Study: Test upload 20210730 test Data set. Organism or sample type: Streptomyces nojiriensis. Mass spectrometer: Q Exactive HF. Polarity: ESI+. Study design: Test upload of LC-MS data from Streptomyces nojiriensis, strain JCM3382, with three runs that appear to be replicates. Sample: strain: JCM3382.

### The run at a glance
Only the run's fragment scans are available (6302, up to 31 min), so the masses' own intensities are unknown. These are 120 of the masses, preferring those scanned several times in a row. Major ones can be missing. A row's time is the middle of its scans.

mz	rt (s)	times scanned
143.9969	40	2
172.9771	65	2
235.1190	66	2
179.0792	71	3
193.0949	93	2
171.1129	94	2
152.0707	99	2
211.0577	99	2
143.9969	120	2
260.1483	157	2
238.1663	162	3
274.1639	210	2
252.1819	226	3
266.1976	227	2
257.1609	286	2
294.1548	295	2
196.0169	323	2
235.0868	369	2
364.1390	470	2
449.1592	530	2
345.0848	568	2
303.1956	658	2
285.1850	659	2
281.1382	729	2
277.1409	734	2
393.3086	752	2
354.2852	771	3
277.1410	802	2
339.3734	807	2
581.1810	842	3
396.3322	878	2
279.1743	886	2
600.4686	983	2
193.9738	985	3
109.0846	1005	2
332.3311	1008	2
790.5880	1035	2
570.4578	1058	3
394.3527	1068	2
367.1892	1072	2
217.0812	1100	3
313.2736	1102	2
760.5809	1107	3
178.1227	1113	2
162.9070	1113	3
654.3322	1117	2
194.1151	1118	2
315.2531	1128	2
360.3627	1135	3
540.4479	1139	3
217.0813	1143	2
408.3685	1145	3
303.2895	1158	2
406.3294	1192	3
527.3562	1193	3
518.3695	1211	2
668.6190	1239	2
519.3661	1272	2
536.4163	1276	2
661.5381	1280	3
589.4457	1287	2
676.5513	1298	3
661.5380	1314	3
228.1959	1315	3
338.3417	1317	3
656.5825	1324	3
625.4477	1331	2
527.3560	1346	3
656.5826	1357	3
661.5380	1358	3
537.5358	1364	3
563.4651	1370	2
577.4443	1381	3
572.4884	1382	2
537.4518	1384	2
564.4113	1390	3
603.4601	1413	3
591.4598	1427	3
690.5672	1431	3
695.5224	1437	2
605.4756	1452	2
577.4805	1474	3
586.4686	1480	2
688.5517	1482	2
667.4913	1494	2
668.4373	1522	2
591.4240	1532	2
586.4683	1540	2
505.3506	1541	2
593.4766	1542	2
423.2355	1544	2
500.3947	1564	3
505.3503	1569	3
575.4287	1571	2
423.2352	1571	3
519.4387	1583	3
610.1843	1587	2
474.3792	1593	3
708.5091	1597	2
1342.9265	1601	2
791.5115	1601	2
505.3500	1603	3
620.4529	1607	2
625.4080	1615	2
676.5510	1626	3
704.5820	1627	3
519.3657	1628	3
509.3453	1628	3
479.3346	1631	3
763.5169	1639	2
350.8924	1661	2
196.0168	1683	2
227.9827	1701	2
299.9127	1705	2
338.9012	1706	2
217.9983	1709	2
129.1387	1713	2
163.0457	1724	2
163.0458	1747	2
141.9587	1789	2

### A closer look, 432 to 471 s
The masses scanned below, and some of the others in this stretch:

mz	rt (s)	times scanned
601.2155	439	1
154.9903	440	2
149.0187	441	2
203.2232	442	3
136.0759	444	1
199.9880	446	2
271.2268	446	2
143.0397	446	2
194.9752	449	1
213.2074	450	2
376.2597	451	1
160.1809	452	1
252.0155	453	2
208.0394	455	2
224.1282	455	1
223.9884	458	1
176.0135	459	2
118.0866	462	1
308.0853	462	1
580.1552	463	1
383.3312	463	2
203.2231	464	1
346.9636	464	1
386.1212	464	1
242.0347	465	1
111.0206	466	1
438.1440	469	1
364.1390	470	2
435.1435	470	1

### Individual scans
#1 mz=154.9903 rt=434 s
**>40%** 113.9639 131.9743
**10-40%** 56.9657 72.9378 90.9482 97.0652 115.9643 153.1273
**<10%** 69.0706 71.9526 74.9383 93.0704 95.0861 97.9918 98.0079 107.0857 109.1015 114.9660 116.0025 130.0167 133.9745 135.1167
Reads as inorganic or metal-containing ion.

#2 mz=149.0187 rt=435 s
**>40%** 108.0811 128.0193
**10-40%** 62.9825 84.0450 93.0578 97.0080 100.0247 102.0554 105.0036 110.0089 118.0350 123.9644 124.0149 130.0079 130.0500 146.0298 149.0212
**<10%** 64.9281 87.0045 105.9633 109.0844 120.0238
Not annotated.

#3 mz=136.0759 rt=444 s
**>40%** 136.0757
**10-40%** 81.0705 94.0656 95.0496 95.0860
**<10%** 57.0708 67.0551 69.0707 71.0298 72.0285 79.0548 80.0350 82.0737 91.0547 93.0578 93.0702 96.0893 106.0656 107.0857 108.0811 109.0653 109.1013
Ion formula C8H10NO+; adduct and structure open.
Peak formulas, by exact mass: 136.0757: precursor | 109.0653: C7H9O+ loss of HCN | 108.0811: C7H10N+ loss of CO | 106.0656: C7H8N+ loss of CH2O | 95.0496: C6H7O+ loss of C2H3N | 94.0656: C6H8N+ loss of C2H2O | 93.0702: C7H9+ loss of HNCO | 93.0578: C6H7N+• | 91.0547: C7H7+ loss of CH3NO | 81.0705: C6H9+ loss of C2HNO | 79.0548: C6H7+ loss of C2H3NO | 69.0707: C5H9+ loss of C3HNO | 67.0551: C5H7+ loss of C3H3NO

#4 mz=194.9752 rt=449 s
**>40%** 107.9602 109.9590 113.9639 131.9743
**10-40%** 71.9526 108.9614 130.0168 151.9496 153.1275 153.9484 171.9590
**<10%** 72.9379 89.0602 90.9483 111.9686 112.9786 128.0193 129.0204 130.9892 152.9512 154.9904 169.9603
Reads as inorganic or metal-containing ion.

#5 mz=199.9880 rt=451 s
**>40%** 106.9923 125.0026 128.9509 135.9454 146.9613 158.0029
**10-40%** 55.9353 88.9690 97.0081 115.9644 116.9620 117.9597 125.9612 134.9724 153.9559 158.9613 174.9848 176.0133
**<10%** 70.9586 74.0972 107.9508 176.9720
Reads as iron adduct ion (FeC5H8N2O3+).

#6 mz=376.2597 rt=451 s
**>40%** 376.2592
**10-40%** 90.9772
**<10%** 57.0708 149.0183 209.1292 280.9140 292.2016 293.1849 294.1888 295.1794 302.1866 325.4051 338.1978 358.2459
Best ion formula, uncertain: C21H34N3O3+. This spectrum alone may not be enough to confirm it.

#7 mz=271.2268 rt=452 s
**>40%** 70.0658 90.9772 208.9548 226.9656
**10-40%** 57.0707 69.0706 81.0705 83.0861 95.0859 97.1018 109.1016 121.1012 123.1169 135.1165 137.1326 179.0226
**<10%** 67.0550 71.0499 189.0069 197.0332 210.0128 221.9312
By mass alone: 137.1326 C10H17+, 123.1169 C9H15+, 109.1016 C8H13+, 97.1018 C7H13+, 95.0859 C7H11+, 83.0861 C6H11+, 81.0705 C6H9+.

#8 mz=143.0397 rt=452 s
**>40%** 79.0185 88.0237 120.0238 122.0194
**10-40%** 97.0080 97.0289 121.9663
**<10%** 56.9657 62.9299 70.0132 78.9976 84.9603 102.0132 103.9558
Unassigned.

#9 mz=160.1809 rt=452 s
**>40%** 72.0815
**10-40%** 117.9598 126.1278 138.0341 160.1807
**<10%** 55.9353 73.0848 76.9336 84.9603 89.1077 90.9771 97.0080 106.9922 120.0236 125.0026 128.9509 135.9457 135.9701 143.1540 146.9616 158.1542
Ion formula C8H22N3+; adduct and structure open. Likely class: Organonitrogen compounds.
Peak formulas, by exact mass: 160.1807: precursor | 89.1077: C4H13N2+ loss of C4H9N | 72.0815: C4H10N+ loss of C4H12N2

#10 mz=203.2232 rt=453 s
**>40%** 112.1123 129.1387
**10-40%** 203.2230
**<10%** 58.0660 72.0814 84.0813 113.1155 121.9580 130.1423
Putatively Spermine (C10H26N4, [M+H]+): NCCCNCCCCNCCCN. Belongs to Organonitrogen compounds.
Peak formulas, by exact mass: 203.2230: precursor | 129.1387: C7H17N2+ loss of C3H10N2 | 84.0813: C5H10N+ | 72.0814: C4H10N+ loss of C6H17N3 | 58.0660: C3H8N+ loss of C7H19N3

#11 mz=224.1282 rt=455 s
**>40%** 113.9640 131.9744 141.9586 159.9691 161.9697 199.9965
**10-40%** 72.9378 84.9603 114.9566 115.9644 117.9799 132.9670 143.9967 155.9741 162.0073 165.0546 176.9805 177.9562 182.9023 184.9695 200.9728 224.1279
Best ion formula, uncertain: C12H18NO3+. This spectrum alone may not be enough to confirm it. Some main peaks are unassigned, so the spectrum may be mixed.

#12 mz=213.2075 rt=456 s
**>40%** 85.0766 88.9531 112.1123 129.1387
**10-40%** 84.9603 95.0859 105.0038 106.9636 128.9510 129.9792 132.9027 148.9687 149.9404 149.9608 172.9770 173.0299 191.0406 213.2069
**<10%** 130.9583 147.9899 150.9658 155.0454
Best ion formula, uncertain: C11H25N4+. This spectrum alone may not be enough to confirm it.
Peak formulas, by exact mass: 213.2069: precursor | 129.1387: C7H17N2+ loss of C4H8N2 | 112.1123: C7H14N+ loss of C4H11N3 | 95.0859: C7H11+ loss of C4H14N4 | 85.0766: C4H9N2+ loss of C7H16N2

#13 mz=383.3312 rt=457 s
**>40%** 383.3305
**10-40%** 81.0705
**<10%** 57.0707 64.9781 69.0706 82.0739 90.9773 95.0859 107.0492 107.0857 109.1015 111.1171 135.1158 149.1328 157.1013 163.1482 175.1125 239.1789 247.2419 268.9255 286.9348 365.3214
Ion formula C27H43O+; adduct and structure open. Likely class: Steroids and steroid derivatives.
Peak formulas, by exact mass: 383.3305: precursor | 365.3214: C27H41+ loss of H2O | 247.2419: C18H31+ loss of C9H12O | 175.1125: C12H15O+ | 163.1482: C12H19+ | 157.1013: C12H13+ | 149.1328: C11H17+ | 111.1171: C8H15+ | 109.1015: C8H13+ | 107.0857: C8H11+ | 107.0492: C7H7O+ | 95.0859: C7H11+ | 81.0705: C6H9+ | 69.0706: C5H9+ | 57.0707: C4H9+

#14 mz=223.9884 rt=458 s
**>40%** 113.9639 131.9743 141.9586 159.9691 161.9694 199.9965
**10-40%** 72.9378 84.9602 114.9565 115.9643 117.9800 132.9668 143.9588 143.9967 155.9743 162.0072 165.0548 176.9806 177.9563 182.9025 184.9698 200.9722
Reads as inorganic or metal-containing ion.

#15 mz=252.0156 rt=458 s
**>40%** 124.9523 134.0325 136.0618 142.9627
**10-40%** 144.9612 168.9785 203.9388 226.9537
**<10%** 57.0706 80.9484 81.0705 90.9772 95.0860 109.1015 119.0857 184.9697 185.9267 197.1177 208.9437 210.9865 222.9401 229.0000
No confident match or formula.

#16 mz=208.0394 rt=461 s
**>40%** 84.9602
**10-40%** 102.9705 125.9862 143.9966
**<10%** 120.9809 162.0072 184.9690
Reads as calcium adduct ion (CaC7H10N3O2+).

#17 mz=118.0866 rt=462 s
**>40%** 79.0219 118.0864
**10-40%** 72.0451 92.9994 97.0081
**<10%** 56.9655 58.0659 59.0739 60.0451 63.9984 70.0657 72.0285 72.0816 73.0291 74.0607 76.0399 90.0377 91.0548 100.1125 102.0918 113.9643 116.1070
Best ion formula, uncertain: C5H12NO2+. Possibly formed in the source.

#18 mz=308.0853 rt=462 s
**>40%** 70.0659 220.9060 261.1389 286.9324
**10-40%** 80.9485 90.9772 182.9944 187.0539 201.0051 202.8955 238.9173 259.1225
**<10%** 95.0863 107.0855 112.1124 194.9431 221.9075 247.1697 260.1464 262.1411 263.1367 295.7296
By mass alone: 107.0855 C8H11+.

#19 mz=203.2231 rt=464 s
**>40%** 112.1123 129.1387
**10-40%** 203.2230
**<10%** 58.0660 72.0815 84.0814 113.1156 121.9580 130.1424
Putatively Spermine (C10H26N4, [M+H]+): NCCCNCCCCNCCCN. Compound class: Organic nitrogen compounds / Organonitrogen compounds.
Peak formulas, by exact mass: 203.2230: precursor | 129.1387: C7H17N2+ loss of C3H10N2 | 84.0814: C5H10N+ | 72.0815: C4H10N+ loss of C6H17N3 | 58.0660: C3H8N+ loss of C7H19N3

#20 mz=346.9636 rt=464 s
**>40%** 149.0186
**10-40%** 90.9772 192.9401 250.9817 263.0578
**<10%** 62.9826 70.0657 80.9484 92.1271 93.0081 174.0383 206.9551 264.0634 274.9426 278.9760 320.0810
Reads as inorganic or metal-containing ion.

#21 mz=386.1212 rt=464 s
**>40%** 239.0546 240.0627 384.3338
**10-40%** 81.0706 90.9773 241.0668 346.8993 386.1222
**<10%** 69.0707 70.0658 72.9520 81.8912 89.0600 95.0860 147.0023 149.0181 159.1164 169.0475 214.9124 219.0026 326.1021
Likely formula C18H21NO7 ([M+Na]+, ion C18H21NNaO7+). This ion alone may not settle the call.
Peak formulas, by exact mass: 386.1222: precursor | 326.1021: C18H16NO5+ | 240.0627: C12H11NNaO3+ loss of C6H10O4 | 239.0546: C11H11O6+ loss of C7H10NNaO | 169.0475: C6H10NaO4+ | 159.1164: C12H15+ | 95.0860: C7H11+ | 89.0600: C4H9O2+ | 81.0706: C6H9+ | 70.0658: C4H8N+ | 69.0707: C5H9+

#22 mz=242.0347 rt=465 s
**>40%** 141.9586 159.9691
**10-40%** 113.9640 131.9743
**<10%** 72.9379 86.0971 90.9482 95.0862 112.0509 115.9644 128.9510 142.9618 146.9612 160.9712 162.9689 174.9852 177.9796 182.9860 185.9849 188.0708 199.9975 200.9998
Reads as inorganic or metal-containing ion.

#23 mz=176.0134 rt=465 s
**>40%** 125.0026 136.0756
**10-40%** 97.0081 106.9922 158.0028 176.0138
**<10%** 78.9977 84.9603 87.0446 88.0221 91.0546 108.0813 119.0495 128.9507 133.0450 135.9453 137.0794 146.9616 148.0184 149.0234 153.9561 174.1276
Mass differences fit H2O to 158.0028.

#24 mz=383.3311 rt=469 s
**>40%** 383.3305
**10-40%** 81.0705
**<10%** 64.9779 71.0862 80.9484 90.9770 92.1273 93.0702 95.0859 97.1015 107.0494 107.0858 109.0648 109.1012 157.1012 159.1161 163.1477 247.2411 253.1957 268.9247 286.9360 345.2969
Likely formula C27H42O ([M+H]+, ion C27H43O+). Likely class: Steroids and steroid derivatives.
Structure candidates, most likely first: 14% CC(C)CCCC(C)C1CCC2C3C(C=O)=C4C=CCCC4(C)C3CCC12C as [M+H]+ | 9% 3,5-cholestadien-7-one, CC(C)CCCC(C)C1CCC2C3C(=O)C=C4C=CCCC4(C)C3CCC12C as [M+H]+ | 7% 20,22-dihydroxycholesterol, CC(C)CCC(O)C(C)(O)C1CCC2C3CC=C4CC(O)CCC4(C)C3CCC21C as [M+H-2H2O]+ | 70% something else
Peak formulas, by exact mass: 383.3305: precursor | 253.1957: C19H25+ loss of C8H18O | 163.1477: C12H19+ | 157.1012: C12H13+ | 109.1012: C8H13+ | 109.0648: C7H9O+ | 107.0858: C8H11+ | 107.0494: C7H7O+ | 97.1015: C7H13+ | 95.0859: C7H11+ | 93.0702: C7H9+ | 81.0705: C6H9+ | 71.0862: C5H11+

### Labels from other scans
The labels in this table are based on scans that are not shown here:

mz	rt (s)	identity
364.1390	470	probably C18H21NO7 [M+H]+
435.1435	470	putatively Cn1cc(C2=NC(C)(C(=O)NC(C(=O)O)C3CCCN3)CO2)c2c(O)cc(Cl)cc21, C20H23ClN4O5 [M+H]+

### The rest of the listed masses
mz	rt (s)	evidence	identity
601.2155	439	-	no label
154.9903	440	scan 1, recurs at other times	probably an inorganic or metal-containing ion (perhaps background, or a peak's tail)
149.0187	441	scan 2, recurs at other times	no label (perhaps background, or a peak's tail)
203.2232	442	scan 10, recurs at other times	putatively Spermine, C10H26N4 [M+H]+ (perhaps background, or a peak's tail)
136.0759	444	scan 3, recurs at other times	C8H10NO+ (perhaps background, or a peak's tail)
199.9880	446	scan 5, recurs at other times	probably an iron adduct ion (perhaps background, or a peak's tail)
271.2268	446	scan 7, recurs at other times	no label (perhaps background, or a peak's tail)
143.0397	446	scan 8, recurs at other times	no label (perhaps background, or a peak's tail)
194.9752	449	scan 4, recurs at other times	probably an inorganic or metal-containing ion (perhaps background, or a peak's tail)
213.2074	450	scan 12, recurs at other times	tentatively C11H25N4+ (perhaps background, or a peak's tail)
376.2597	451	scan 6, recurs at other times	tentatively C21H34N3O3+ (perhaps background, or a peak's tail)
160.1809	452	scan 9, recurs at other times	C8H22N3+ (perhaps background, or a peak's tail)
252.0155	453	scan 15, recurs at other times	no label (perhaps background, or a peak's tail)
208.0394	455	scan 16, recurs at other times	probably a calcium adduct ion (perhaps background, or a peak's tail)
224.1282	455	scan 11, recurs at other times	tentatively C12H18NO3+ (the spectrum may be mixed) (perhaps background, or a peak's tail)
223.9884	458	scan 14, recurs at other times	probably an inorganic or metal-containing ion (perhaps background, or a peak's tail)
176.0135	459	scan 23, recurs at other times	no label (perhaps background, or a peak's tail)
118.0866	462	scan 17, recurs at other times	tentatively C5H12NO2+ (perhaps background, or a peak's tail)
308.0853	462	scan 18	no label
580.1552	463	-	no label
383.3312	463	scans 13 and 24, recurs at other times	probably C27H42O [M+H]+ (perhaps background, or a peak's tail)
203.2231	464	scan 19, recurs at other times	putatively Spermine, C10H26N4 [M+H]+ (perhaps background, or a peak's tail)
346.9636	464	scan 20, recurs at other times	probably an inorganic or metal-containing ion (perhaps background, or a peak's tail)
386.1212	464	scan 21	probably C18H21NO7 [M+Na]+
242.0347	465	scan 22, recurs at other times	probably an inorganic or metal-containing ion (perhaps background, or a peak's tail)
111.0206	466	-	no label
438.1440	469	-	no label